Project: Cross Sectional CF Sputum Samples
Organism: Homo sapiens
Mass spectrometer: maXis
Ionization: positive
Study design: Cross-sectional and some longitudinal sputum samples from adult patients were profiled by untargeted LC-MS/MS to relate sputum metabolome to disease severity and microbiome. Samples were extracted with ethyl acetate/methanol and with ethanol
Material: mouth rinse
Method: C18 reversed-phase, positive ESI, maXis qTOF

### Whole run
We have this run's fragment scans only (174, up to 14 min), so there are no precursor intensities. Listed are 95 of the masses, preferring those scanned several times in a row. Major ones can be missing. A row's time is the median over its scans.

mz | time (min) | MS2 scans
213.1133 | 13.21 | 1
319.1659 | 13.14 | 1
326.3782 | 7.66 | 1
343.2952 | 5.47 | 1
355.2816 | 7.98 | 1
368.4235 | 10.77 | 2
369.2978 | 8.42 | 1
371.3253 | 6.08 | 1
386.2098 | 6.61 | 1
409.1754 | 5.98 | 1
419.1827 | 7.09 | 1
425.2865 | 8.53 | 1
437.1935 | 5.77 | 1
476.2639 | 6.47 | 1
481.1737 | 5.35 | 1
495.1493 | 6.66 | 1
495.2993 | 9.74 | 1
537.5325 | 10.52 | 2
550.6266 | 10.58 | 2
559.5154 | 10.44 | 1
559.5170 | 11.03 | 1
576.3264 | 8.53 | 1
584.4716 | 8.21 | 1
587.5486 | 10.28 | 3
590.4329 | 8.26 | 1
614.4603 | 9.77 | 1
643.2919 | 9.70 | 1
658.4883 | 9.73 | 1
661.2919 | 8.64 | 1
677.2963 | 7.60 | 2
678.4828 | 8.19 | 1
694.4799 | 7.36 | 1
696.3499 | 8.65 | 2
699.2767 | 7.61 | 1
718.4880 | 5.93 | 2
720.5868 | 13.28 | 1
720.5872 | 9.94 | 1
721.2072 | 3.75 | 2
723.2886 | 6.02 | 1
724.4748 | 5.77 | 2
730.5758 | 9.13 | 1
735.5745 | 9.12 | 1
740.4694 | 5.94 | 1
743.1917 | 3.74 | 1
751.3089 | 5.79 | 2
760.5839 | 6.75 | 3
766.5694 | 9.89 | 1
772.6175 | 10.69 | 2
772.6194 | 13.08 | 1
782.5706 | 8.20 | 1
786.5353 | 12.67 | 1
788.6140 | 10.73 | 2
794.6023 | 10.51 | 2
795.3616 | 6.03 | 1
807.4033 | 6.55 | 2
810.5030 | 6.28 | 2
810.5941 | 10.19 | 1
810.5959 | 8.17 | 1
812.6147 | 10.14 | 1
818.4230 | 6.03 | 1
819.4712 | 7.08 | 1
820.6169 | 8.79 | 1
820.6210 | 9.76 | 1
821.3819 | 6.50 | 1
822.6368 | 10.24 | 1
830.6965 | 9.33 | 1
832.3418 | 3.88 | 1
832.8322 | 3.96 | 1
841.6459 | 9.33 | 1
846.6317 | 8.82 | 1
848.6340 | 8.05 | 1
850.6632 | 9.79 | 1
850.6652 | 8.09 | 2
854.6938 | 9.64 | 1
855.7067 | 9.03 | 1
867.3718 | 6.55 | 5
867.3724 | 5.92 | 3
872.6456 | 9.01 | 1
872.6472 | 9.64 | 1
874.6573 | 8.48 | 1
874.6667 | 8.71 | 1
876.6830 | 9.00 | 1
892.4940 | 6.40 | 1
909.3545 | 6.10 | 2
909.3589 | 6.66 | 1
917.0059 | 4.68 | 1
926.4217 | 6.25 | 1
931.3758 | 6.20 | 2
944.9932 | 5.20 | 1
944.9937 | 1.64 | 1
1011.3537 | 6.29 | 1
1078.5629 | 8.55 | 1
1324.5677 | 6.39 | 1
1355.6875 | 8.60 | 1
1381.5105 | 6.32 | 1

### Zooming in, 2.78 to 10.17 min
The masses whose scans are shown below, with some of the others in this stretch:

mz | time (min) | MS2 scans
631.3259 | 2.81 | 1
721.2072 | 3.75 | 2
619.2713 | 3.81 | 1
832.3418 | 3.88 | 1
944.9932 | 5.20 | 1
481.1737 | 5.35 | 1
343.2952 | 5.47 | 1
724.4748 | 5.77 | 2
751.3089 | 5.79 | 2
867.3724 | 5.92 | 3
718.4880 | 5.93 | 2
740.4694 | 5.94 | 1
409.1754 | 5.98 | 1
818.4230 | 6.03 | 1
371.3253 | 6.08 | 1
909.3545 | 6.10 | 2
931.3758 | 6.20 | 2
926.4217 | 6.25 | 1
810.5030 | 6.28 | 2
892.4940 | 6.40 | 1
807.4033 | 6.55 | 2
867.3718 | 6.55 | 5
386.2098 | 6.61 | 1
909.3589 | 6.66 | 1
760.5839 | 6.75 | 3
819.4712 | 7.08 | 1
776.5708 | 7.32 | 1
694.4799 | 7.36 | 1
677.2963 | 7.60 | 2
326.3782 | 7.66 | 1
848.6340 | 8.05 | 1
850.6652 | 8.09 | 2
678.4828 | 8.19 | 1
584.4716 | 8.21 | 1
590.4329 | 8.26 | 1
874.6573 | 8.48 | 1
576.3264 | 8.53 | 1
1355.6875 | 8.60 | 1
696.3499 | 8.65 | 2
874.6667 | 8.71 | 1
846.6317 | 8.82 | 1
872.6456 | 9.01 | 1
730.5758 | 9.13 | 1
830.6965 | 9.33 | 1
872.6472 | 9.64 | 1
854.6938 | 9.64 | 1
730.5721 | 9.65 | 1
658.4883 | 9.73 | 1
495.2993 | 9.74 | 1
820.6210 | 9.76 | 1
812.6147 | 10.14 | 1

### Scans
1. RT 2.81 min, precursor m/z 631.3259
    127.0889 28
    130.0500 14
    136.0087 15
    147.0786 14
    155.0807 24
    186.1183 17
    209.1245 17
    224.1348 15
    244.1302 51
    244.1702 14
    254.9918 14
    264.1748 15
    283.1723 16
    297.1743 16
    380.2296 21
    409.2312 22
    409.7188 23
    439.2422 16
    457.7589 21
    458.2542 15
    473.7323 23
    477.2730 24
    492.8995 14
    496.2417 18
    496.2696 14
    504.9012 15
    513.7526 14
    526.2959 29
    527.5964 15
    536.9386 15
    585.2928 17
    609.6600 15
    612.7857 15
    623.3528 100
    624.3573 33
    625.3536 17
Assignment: Fragments with one fitting formula: 130.0500 C5H8NO3+. No formula scored well. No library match.

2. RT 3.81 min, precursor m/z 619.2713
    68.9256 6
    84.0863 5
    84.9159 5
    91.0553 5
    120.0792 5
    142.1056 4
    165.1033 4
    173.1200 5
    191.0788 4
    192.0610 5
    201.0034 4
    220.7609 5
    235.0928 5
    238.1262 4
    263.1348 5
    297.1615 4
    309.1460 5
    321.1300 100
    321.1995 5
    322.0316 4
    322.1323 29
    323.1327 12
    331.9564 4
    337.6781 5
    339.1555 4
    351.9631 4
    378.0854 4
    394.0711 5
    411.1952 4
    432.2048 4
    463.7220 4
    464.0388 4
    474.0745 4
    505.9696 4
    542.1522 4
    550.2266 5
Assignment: Ion formula probably C30H44NaO12+.
Annotated peaks: m/z 91.0553 C7H7+ | m/z 235.0928 C11H16NaO4+ | m/z 309.1460 C18H22NaO3+ | m/z 321.1300 C15H22NaO6+ | m/z 339.1555 C19H24NaO4+

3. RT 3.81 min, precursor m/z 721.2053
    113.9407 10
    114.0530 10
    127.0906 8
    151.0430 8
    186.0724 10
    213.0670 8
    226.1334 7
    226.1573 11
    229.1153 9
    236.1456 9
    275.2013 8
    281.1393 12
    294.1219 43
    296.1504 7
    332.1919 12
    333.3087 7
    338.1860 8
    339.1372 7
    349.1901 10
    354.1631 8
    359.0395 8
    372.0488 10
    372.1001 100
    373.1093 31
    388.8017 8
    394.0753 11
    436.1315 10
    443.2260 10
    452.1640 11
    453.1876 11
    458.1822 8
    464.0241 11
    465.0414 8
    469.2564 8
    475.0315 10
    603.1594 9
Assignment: Ion formula probably C32H38N6NaO8S2+. A better scan would help confirm this.
Annotated peaks: m/z 114.0530 C3H9NNaO2+ | m/z 151.0430 C5H11O3S+

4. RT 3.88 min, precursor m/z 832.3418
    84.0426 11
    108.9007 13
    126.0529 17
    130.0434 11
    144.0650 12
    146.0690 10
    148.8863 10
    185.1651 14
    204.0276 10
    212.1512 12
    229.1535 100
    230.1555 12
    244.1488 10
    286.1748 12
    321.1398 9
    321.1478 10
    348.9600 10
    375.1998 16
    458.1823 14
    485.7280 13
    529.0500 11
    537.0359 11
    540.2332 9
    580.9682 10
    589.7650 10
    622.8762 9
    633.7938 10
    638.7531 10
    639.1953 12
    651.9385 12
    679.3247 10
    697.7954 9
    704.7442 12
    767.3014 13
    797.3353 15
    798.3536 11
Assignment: Mass differences fit H2S to 798.3536. Fragments with one fitting formula: 144.0650 C6H10NO3+. No formula scored well. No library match.

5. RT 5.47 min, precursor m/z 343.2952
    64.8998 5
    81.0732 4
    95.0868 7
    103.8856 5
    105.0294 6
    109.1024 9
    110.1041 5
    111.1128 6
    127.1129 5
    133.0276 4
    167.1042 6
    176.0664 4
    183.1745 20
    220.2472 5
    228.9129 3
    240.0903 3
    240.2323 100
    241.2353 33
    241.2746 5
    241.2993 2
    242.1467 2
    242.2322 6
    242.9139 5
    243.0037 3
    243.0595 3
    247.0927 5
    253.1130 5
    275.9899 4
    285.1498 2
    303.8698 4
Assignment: Ion formula C19H39N2O3+; adduct and structure open. Class: Carboxylic acids and derivatives. A better scan would help confirm this.
Annotated peaks: m/z 105.0294 C2H5N2O3+ | m/z 183.1745 C12H23O+ | m/z 240.2323 C15H30NO+

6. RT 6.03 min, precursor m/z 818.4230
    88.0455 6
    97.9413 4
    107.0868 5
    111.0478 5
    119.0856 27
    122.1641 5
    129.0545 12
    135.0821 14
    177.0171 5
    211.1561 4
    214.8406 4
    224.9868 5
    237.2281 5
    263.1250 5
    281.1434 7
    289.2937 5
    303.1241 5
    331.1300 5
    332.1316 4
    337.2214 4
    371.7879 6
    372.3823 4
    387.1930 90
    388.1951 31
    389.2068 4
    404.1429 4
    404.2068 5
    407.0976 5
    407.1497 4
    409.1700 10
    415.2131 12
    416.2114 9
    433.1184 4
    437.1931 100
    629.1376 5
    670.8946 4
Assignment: Ion formula probably C46H56N7O7+.
Annotated peaks: m/z 119.0856 C9H11+ | m/z 129.0545 C6H9O3+ | m/z 211.1561 C10H19N4O+ | m/z 332.1316 C10H18N7O6+ | m/z 407.0976 C20H15N4O6+

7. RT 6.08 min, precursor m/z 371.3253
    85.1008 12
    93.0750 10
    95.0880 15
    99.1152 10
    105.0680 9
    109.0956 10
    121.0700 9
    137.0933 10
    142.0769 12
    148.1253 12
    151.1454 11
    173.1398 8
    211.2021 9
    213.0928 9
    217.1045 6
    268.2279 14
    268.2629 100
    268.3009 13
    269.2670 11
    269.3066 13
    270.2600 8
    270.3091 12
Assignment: Ion formula C21H43N2O3+; adduct and structure open.
Annotated peaks: m/z 85.1008 C6H13+ | m/z 142.0769 C11H10+• | m/z 148.1253 C11H16+• | m/z 268.2279 C16H30NO2+ | m/z 268.2629 C17H34NO+ | m/z 268.3009 C18H38N+

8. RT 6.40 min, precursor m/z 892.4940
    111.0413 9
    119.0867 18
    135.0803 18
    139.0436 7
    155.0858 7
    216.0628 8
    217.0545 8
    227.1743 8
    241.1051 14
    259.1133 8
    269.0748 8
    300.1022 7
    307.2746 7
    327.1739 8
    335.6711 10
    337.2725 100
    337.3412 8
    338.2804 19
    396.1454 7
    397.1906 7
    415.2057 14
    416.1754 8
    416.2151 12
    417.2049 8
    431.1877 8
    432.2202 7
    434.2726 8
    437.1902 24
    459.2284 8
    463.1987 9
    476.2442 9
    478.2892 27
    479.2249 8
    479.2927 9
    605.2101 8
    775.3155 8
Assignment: Fragments with one fitting formula: 155.0858 C12H11+. No formula scored well. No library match.

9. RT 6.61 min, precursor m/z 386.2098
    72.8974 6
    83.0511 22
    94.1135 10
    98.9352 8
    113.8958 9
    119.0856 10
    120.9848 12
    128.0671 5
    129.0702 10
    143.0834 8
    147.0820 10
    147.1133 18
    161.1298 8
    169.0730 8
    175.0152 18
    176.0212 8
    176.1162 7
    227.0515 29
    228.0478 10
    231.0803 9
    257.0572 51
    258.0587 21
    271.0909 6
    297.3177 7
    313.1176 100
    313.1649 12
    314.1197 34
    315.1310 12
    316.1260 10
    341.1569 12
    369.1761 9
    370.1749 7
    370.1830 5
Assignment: Fragments with one fitting formula: 129.0702 C10H9+, 119.0856 C9H11+. No formula scored well. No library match.

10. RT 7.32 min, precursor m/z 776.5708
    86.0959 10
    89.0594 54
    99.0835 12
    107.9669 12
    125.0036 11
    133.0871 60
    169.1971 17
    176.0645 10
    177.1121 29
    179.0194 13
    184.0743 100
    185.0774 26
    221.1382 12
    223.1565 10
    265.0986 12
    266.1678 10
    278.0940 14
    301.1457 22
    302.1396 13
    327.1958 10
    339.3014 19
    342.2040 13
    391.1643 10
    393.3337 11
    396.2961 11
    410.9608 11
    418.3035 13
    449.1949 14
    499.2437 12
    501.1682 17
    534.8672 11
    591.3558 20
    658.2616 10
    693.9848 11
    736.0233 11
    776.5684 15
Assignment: Fragments with one fitting formula: 89.0594 C4H9O2+, 86.0959 C5H12N+. No formula scored well. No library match.

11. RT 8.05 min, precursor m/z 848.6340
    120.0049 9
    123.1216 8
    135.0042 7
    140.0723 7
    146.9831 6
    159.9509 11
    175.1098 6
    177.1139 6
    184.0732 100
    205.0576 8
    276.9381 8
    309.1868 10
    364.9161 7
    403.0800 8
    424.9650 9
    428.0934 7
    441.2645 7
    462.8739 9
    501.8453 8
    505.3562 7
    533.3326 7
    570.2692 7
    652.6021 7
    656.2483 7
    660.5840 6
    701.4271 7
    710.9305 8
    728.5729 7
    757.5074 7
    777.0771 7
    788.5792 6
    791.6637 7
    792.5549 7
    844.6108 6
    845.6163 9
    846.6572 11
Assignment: Tentatively the lipid PS 40:0 (C46H90NO10P, [M+H]+).
Annotated peaks: m/z 146.9831 C4H4O4P+ | m/z 309.1868 C21H25O2+ | m/z 441.2645 C27H37O5+ | m/z 652.6021 C44H78NO2+ | m/z 728.5729 C45H79NO4P+ | m/z 788.5792 C43H83NO9P+ (loss of C3H8O)

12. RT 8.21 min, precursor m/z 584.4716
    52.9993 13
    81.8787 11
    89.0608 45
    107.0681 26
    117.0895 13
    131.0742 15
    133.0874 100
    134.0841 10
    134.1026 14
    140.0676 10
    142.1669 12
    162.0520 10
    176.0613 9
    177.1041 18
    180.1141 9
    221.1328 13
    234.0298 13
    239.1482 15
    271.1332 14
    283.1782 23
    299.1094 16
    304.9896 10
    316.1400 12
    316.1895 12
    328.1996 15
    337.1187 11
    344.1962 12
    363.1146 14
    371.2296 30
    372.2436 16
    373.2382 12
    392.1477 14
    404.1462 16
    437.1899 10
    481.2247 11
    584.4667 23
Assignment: Ion formula probably C30H66NO9+. A better scan would help confirm this.

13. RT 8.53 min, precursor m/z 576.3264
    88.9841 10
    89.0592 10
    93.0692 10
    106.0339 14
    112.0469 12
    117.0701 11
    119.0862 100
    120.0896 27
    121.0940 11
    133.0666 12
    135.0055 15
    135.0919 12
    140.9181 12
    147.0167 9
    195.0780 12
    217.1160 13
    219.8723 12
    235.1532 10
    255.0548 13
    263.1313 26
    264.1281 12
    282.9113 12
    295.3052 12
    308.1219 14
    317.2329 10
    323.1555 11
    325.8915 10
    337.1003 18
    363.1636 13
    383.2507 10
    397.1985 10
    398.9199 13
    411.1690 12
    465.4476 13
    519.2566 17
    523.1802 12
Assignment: Fragments with one fitting formula: 119.0862 C9H11+, 117.0701 C9H9+, 89.0592 C4H9O2+. No formula scored well. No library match.

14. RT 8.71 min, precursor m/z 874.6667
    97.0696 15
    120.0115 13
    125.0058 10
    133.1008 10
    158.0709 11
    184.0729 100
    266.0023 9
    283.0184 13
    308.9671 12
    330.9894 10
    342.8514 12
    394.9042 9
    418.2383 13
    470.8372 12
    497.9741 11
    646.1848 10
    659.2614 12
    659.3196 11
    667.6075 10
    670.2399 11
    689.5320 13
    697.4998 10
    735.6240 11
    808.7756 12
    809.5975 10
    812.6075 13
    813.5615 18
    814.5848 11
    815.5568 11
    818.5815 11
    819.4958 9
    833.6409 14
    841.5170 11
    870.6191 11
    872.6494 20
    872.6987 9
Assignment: Lipid: PC O-44:7 (C52H92NO7P, [M+H]+).
Annotated peaks: m/z 133.1008 C10H13+ | m/z 418.2383 C27H32NO3+ | m/z 812.6075 C50H85O6P+• | m/z 814.5848 C49H83O7P+• | m/z 833.6409 C50H90O7P+ (loss of C2H3N)

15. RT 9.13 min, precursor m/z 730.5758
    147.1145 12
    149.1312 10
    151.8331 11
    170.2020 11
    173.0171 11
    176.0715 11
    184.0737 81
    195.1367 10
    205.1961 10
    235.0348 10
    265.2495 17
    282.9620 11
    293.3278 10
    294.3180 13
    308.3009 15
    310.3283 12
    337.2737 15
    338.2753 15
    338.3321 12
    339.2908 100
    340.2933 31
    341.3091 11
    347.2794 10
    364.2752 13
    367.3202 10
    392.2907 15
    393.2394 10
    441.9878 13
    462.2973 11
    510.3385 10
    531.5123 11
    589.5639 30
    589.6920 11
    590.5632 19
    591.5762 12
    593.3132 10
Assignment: Ion formula C41H81NO7P+; adduct and structure open. Class: Glycerophospholipids.
Annotated peaks: m/z 176.0715 C10H10NO2+ | m/z 195.1367 C12H19O2+ | m/z 205.1961 C15H25+ | m/z 337.2737 C21H37O3+ | m/z 339.2908 C21H39O3+ | m/z 341.3091 C24H39N+• | m/z 367.3202 C23H43O3+ | m/z 392.2907 C20H43NO4P+ | m/z 393.2394 C19H38O6P+ | m/z 462.2973 C23H45NO6P+ | m/z 531.5123 C36H67O2+ | m/z 589.5639 C36H78O3P+ | m/z 590.5632 C35H77NO3P+

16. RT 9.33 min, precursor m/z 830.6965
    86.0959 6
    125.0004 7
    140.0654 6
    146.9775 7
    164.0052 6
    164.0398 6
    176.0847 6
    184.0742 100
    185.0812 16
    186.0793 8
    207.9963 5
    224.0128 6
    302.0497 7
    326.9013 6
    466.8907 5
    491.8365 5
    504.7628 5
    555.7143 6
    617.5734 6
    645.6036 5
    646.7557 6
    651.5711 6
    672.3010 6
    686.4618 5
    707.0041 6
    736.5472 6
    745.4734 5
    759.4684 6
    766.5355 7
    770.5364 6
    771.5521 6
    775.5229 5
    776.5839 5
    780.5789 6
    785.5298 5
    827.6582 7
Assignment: Probably PC O-40:1, C48H96NO7P, as [M+H]+.
Annotated peaks: m/z 86.0959 C5H12N+ | m/z 125.0004 C2H6O4P+ | m/z 185.0812 C9H13O4+

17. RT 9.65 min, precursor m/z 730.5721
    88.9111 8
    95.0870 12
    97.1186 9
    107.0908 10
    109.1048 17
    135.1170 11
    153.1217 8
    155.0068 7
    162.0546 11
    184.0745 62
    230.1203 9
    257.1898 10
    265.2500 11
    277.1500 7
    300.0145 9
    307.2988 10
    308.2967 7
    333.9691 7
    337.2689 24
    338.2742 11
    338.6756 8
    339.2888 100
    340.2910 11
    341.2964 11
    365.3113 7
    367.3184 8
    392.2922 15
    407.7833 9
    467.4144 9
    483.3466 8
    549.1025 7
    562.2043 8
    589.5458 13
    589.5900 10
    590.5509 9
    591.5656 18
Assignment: Ion formula C41H81NO7P+; adduct and structure open.
Annotated peaks: m/z 135.1170 C10H15+ | m/z 162.0546 C9H8NO2+ | m/z 257.1898 C18H25O+ | m/z 307.2988 C21H39O+ | m/z 308.2967 C20H38NO+ | m/z 339.2888 C21H39O3+ | m/z 367.3184 C23H43O3+ | m/z 589.5900 C40H77O2+ | m/z 590.5509 C38H72NO3+

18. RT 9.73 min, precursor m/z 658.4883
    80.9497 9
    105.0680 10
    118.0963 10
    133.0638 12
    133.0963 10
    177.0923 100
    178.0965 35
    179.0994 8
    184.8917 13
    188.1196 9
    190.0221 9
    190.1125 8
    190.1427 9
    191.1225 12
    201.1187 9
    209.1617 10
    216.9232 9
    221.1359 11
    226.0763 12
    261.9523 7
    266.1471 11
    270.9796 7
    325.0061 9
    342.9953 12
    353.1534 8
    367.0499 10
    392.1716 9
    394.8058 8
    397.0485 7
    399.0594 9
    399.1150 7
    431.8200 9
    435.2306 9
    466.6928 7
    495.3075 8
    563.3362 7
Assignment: Fragments with one fitting formula: 133.0963 C5H13N2O2+, 118.0963 C4H12N3O+. No formula scored well. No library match.

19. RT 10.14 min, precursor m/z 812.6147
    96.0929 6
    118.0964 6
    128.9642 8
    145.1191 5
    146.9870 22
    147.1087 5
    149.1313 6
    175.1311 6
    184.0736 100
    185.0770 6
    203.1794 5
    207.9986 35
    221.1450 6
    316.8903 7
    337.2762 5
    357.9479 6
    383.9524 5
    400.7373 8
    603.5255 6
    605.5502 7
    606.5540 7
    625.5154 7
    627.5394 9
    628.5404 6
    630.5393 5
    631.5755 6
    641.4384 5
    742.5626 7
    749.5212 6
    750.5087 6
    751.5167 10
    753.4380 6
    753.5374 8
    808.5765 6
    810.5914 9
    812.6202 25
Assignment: Ion C46H87NO8P+, likely [M+H]+ of C46H86NO8P; structure open.
Annotated peaks: m/z 203.1794 C15H23+ | m/z 605.5502 C39H73O4+ | m/z 606.5540 C35H77NO4P+ | m/z 625.5154 C34H74O7P+ | m/z 628.5404 C37H75NO4P+ | m/z 631.5755 C38H80O4P+ | m/z 753.5374 C43H78O8P+ (loss of C3H9N) | m/z 812.6202 precursor

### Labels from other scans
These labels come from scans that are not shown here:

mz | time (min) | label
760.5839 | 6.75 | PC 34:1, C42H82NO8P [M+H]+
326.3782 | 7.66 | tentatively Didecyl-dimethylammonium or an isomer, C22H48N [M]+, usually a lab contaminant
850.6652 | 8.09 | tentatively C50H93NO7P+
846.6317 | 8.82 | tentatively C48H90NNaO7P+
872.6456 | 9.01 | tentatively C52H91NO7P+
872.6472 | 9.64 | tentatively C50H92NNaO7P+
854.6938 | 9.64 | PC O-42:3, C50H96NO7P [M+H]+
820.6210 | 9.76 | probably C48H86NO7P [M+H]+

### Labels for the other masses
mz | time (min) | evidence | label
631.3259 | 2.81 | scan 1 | unlabelled
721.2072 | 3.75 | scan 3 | tentatively C32H38N6NaO8S2+
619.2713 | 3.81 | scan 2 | tentatively C30H44NaO12+
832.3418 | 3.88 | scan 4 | unlabelled
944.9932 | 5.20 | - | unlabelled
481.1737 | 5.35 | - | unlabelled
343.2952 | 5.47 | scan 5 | probably C19H39N2O3+
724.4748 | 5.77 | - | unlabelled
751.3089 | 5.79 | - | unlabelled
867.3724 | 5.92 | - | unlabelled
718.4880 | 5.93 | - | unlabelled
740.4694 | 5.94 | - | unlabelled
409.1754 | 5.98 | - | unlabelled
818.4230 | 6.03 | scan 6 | tentatively C46H56N7O7+
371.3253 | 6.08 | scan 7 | C21H43N2O3+
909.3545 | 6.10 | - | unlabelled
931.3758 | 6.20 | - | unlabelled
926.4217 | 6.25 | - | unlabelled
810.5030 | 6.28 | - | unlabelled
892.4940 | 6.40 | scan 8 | unlabelled
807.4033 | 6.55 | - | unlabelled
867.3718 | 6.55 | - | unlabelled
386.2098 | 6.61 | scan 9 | unlabelled
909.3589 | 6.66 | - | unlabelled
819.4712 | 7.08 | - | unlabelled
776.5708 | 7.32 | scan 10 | unlabelled
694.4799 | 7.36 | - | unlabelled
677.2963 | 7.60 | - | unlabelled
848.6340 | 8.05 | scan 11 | tentatively PS 40:0, C46H90NO10P [M+H]+
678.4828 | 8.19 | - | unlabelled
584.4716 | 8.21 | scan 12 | tentatively C30H66NO9+
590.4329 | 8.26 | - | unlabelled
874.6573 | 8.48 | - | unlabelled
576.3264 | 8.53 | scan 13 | unlabelled
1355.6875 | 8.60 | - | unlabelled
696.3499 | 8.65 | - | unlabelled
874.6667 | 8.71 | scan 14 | PC O-44:7, C52H92NO7P [M+H]+
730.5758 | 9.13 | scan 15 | C41H81NO7P+
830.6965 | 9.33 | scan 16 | likely PC O-40:1, C48H96NO7P [M+H]+
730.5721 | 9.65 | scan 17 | C41H81NO7P+
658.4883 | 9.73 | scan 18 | unlabelled
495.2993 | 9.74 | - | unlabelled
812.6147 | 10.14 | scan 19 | probably C46H86NO8P [M+H]+